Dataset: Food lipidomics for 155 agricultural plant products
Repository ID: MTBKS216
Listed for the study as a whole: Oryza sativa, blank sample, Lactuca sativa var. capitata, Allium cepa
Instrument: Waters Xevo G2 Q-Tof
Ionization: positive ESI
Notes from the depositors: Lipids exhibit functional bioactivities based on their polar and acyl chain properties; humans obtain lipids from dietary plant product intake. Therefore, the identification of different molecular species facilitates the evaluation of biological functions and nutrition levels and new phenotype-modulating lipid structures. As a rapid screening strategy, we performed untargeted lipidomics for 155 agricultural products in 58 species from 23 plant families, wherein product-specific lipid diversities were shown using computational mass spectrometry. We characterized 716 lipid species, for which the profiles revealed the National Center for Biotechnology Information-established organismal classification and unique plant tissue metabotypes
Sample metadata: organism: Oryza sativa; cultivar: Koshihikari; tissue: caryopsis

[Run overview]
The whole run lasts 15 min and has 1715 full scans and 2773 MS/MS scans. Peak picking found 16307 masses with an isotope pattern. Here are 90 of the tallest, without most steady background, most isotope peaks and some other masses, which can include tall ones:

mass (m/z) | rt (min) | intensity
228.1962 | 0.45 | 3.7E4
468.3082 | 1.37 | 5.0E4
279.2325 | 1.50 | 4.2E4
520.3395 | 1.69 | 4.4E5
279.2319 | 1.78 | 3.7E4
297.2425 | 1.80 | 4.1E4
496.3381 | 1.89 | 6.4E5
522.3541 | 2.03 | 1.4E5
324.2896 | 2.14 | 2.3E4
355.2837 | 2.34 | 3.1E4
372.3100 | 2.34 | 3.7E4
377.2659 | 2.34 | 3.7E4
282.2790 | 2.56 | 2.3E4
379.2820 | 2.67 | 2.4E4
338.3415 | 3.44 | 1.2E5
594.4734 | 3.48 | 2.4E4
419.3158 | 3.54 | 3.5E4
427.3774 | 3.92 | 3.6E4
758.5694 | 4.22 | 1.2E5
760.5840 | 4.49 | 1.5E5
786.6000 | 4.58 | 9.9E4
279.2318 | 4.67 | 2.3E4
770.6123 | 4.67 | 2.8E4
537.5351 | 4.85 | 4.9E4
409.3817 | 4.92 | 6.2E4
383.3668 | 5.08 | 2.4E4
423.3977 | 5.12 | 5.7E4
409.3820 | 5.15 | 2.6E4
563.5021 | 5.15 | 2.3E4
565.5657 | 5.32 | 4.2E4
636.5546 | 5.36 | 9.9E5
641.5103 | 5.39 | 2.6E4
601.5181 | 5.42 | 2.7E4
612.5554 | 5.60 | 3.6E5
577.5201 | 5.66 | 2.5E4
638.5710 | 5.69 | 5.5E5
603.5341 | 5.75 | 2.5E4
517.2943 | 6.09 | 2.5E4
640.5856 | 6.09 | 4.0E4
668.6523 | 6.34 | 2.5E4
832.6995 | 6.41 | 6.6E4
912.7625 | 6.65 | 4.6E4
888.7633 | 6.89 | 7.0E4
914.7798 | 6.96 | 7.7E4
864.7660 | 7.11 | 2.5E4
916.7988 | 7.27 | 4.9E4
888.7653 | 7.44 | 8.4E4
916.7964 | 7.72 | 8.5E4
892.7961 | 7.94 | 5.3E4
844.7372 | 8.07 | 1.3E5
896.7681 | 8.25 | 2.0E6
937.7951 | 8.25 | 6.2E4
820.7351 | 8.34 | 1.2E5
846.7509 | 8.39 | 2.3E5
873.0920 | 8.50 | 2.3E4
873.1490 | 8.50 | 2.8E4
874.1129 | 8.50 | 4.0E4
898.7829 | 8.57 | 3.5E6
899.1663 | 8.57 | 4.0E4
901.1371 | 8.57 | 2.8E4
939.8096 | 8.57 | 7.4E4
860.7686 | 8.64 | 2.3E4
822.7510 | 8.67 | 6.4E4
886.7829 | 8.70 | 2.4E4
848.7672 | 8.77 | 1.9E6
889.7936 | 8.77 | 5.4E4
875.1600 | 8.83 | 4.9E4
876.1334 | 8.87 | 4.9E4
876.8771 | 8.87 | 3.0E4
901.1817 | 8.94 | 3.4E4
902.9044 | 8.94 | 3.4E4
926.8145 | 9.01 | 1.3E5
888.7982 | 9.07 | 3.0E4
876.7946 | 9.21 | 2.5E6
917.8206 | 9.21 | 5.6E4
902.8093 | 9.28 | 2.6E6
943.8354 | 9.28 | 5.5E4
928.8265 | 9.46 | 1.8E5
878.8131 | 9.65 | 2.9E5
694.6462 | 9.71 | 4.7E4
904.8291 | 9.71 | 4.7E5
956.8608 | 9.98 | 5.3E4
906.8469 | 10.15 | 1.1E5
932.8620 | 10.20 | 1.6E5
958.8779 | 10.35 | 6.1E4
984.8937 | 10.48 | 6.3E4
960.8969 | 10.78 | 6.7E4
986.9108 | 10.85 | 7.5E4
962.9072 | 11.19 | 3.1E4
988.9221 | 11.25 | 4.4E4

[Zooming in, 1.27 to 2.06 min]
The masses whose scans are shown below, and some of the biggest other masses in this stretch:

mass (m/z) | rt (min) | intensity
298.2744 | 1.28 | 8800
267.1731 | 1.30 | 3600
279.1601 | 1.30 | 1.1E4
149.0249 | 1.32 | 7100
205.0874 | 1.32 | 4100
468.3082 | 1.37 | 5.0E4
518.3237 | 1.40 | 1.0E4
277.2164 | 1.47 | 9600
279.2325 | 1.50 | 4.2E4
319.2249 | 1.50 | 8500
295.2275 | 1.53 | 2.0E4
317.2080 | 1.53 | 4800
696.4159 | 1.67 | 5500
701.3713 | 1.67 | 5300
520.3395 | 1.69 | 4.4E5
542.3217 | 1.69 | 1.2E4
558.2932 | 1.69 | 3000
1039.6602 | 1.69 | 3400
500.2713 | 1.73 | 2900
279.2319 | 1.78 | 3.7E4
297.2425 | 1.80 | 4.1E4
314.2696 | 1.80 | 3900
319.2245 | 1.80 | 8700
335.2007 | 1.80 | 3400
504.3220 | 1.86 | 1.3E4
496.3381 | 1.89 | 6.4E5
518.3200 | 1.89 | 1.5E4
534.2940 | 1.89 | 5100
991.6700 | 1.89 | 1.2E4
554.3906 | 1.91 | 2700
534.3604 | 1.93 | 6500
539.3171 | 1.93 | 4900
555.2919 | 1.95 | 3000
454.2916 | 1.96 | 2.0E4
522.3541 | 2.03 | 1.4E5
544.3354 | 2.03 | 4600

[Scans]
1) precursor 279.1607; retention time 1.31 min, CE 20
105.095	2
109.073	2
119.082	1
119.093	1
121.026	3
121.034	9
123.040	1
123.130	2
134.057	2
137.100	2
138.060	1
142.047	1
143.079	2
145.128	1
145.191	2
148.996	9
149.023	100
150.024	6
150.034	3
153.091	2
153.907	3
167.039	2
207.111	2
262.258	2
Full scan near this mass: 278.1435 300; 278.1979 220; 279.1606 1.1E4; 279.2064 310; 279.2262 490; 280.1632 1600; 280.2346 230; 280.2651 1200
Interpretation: Composition C16H23O4+; not identified further. Class: Benzene and substituted derivatives. This scan alone may not settle the call.
Structure candidates for C16H22O4 [M+H]+, most likely first:
Dibutyl phthalate, CCCCOC(=O)c1ccccc1C(=O)OCCCC (0.30)
Diisobutyl phthalate, CC(C)COC(=O)c1ccccc1C(=O)OCC(C)C (0.05)
something else (0.65)
Peak formulas, by exact mass:
149.023 C8H5O3+

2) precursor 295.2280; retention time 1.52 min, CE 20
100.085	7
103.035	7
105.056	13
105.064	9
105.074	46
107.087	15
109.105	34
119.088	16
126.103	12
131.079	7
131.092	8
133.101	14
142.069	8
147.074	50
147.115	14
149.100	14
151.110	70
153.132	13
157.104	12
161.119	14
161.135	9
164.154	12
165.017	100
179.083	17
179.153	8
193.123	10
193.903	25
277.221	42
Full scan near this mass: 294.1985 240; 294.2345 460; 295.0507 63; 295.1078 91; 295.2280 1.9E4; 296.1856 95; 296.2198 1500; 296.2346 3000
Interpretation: Ion formula probably C18H31O3+. This scan alone may not settle the call. Much of the strong signal is not assigned to this ion.

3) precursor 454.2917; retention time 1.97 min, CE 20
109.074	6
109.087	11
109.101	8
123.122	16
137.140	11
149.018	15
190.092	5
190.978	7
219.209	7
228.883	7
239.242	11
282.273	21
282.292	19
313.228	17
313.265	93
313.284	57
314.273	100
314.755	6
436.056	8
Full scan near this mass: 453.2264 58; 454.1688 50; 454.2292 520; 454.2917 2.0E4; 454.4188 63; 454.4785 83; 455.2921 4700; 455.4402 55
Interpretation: Tentatively the lipid LPE 16:0 (C21H44NO7P, [M+H]+). This scan alone may not settle the call.
Peak formulas, by exact mass:
219.209 C16H27+
109.101 C8H13+

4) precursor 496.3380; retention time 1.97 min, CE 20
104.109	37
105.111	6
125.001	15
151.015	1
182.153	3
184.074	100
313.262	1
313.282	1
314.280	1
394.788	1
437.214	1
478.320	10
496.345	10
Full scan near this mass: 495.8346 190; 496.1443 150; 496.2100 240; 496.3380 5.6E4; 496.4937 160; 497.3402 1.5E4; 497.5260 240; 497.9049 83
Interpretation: Composition C24H51NO7P+; not identified further.
Peak formulas, by exact mass:
496.345 precursor
184.074 C5H15NO4P+
125.001 C2H6O4P+

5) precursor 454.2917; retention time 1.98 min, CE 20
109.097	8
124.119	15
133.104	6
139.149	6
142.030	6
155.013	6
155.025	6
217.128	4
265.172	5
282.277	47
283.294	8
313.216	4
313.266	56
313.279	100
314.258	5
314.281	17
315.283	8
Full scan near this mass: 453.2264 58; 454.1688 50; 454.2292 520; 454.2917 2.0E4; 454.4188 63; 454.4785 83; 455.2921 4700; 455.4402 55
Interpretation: Composition C21H45NO7P+; not identified further.

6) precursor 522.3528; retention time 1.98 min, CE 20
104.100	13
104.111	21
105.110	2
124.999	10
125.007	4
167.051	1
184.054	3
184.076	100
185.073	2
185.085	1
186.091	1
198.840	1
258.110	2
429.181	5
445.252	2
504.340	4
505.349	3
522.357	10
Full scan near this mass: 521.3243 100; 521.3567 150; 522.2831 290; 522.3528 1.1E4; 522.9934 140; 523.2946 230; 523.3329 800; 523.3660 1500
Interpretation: Composition C26H53NO7P+; not identified further.
Peak formulas, by exact mass:
522.357 precursor
184.076 C12H10NO+
124.999 C2H6O4P+

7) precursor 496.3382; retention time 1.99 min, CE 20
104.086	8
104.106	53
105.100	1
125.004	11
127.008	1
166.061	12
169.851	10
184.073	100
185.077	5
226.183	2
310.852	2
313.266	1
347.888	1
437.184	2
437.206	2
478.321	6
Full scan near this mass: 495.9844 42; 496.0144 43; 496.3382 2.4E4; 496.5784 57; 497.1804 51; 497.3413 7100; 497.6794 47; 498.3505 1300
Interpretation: lysophosphatidylcholine; LPC 16:0; C24H50NO7P; [M+H]+.
Peak formulas, by exact mass:
184.073 C5H15NO4P+
104.106 C5H14NO+

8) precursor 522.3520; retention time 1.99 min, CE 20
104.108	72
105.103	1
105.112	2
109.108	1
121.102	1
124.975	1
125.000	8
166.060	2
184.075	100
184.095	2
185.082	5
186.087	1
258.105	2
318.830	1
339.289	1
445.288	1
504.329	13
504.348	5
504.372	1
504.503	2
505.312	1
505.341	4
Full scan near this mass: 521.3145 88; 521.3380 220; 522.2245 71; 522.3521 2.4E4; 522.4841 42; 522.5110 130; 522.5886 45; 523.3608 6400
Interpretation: LPC 18:1, C26H52NO7P, [M+H]+; lysophosphatidylcholine by its class-specific fragments.
Peak formulas, by exact mass:
504.348 C26H51NO6P+ loss of H2O
185.082 C9H13O4+
125.000 C2H6O4P+
104.108 C5H14NO+

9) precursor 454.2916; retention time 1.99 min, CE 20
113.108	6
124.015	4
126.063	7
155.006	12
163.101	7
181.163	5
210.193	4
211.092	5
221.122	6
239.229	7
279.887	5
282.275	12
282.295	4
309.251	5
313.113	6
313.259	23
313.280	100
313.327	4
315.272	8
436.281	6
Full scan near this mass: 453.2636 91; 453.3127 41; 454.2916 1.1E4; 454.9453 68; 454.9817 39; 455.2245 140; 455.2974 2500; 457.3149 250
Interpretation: Composition C21H45NO7P+; not identified further.

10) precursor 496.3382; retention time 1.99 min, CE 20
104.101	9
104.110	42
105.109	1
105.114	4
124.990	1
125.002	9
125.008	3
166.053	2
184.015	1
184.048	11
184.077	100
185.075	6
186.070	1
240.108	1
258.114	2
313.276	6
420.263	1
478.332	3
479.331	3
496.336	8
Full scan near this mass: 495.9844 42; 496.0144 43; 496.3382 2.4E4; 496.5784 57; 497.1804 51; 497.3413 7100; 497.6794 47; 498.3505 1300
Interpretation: [M]+ of LPC 16:0, C24H51NO7P; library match, given at the level the spectrum supports.
Peak formulas, by exact mass:
496.336 precursor
478.332 C24H49NO6P+ loss of H2O
184.077 C12H10NO+

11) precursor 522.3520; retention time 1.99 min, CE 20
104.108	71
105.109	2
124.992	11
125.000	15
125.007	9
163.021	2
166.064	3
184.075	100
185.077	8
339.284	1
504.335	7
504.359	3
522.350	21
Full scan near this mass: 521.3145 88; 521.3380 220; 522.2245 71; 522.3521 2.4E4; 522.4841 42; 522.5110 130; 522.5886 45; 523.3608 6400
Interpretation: [M+H]+ of LPC 18:1, C26H52NO7P (rule-based lipid annotation).
Peak formulas, by exact mass:
522.350 precursor
184.075 C12H10NO+
125.000 C2H6O4P+
104.108 C5H14NO+

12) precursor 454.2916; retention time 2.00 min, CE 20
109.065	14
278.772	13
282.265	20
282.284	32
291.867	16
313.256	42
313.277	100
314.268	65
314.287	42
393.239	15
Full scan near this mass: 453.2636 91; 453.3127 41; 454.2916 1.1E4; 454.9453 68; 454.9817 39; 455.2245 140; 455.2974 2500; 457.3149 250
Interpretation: lysophosphatidylethanolamine; LPE 16:0; C21H44NO7P; [M+H]+.
Peak formulas, by exact mass:
393.239 C19H38O6P+ loss of C2H7NO
314.268 C18H36NO3+
109.065 C7H9O+

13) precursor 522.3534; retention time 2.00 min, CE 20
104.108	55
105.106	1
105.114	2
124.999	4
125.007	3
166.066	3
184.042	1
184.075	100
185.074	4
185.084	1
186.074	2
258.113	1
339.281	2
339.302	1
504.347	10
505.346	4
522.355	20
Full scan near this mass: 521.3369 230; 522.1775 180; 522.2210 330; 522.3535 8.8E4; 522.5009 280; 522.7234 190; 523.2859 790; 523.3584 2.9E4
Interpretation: Level 3: LPC 18:1 | C26H52NO7P | [M+H]+.
Peak formulas, by exact mass:
522.355 precursor
504.347 C26H51NO6P+ loss of H2O
184.075 C12H10NO+
124.999 C2H6O4P+
104.108 C5H14NO+

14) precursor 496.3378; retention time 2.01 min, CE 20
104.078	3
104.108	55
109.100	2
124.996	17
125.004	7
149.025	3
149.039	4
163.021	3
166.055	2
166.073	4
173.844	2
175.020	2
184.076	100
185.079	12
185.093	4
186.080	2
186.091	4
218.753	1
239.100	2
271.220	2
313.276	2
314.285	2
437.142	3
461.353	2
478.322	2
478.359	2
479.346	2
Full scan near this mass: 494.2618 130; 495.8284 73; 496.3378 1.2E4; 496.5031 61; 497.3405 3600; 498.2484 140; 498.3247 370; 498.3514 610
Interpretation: Tentative: LPC 16:0 (C24H50NO7P, [M+H]+).
Peak formulas, by exact mass:
313.276 C19H37O3+
184.076 C12H10NO+
104.108 C5H14NO+

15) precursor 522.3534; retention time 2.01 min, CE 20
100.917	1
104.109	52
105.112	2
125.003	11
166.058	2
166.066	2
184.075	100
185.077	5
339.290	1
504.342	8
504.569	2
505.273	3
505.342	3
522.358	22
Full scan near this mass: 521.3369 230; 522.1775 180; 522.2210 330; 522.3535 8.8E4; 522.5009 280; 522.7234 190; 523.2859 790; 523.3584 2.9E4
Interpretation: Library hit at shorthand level: LPC 18:1 | C26H52NO7P | [M+H]+.
Peak formulas, by exact mass:
522.358 precursor
504.342 C26H51NO6P+ loss of H2O
339.290 C21H39O3+
166.066 C12H8N+

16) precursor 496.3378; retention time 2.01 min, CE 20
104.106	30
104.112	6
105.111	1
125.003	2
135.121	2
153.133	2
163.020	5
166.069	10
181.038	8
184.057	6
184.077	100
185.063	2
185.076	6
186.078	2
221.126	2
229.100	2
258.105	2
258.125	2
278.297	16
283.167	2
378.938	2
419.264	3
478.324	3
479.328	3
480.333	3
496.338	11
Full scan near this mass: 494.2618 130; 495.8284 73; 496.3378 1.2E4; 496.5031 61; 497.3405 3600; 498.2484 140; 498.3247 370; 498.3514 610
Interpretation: Composition C24H51NO7P+; not identified further. This scan alone may not settle the call.

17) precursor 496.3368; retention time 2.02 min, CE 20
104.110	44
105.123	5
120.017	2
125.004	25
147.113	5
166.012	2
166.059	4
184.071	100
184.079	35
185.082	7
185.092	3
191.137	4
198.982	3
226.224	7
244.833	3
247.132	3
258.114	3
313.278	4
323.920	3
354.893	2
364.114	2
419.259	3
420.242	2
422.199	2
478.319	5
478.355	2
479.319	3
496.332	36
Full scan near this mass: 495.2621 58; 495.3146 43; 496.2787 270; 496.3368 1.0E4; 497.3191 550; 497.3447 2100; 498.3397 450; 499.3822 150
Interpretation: Composition C24H51NO7P+; not identified further. This scan alone may not settle the call.

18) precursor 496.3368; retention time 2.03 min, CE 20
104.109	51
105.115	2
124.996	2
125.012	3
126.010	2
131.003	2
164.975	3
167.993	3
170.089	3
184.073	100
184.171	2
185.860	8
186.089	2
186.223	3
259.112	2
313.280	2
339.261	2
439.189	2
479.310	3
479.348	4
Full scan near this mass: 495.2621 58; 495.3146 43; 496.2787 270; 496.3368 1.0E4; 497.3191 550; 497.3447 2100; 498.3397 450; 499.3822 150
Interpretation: Composition C24H51NO7P+; not identified further. Class: Glycerophospholipids.
Peak formulas, by exact mass:
184.073 C5H15NO4P+

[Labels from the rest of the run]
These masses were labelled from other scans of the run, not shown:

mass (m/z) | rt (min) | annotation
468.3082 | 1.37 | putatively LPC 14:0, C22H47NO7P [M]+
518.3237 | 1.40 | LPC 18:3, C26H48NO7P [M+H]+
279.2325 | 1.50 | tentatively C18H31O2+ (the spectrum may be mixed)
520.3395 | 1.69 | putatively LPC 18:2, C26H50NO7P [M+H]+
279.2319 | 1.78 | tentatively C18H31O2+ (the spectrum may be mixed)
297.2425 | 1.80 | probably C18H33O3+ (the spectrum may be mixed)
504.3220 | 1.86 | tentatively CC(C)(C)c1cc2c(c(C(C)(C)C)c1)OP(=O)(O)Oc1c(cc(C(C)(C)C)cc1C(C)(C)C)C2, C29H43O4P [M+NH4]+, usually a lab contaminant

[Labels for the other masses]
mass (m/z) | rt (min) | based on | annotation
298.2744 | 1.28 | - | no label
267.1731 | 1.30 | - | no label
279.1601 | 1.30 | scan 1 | probably C16H23O4+
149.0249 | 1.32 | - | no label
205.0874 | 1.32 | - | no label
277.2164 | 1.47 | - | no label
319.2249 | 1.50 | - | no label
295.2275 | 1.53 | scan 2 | tentatively C18H31O3+ (the spectrum may be mixed)
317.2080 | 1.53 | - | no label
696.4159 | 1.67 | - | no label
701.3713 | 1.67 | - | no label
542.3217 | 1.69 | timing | probably [M+Na]+ of the molecule that gives 520.3395 (putatively LPC 18:2)
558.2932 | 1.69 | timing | probably [M+K]+ of the molecule that gives 520.3395 (putatively LPC 18:2)
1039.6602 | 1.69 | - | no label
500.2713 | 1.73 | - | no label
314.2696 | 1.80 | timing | probably [M+NH4]+ of the molecule that gives 297.2425 (C18H32O3)
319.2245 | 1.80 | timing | probably [M+Na]+ of the molecule that gives 297.2425 (C18H32O3)
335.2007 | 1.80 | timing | probably [M+K]+ of the molecule that gives 297.2425 (C18H32O3)
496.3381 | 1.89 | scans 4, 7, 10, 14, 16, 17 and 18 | LPC 16:0, C24H50NO7P [M+H]+
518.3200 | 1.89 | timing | probably [M+Na]+ of the molecule that gives 496.3381 (LPC 16:0)
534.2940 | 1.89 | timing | probably [M+K]+ of the molecule that gives 496.3381 (LPC 16:0)
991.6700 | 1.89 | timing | probably [2M+H]+ of the molecule that gives 496.3381 (LPC 16:0)
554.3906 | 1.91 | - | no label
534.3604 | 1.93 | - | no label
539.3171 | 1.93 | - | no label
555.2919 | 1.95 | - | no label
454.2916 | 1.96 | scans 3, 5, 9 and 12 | LPE 16:0, C21H44NO7P [M+H]+
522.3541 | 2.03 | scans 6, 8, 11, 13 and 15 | LPC 18:1, C26H52NO7P [M+H]+
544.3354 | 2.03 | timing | probably [M+Na]+ of the molecule that gives 522.3541 (LPC 18:1)

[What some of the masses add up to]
- At 1.69 min, 3 masses probably come from one molecule, putatively LPC 18:2 (C26H50NO7P): 520.3395 [M+H]+, 542.3217 [M+Na]+ and 558.2932 [M+K]+.
- At 1.80 min, 4 masses probably come from one molecule, C18H32O3: 297.2425 [M+H]+, 319.2245 [M+Na]+, 314.2696 [M+NH4]+ and 335.2007 [M+K]+.
- At 1.89 min, 4 masses probably come from one molecule, LPC 16:0 (C24H50NO7P): 496.3381 [M+H]+, 518.3200 [M+Na]+, 534.2940 [M+K]+ and 991.6700 [2M+H]+.
- At 2.03 min, 2 masses probably come from one molecule, LPC 18:1 (C26H52NO7P): 522.3541 [M+H]+ and 544.3354 [M+Na]+.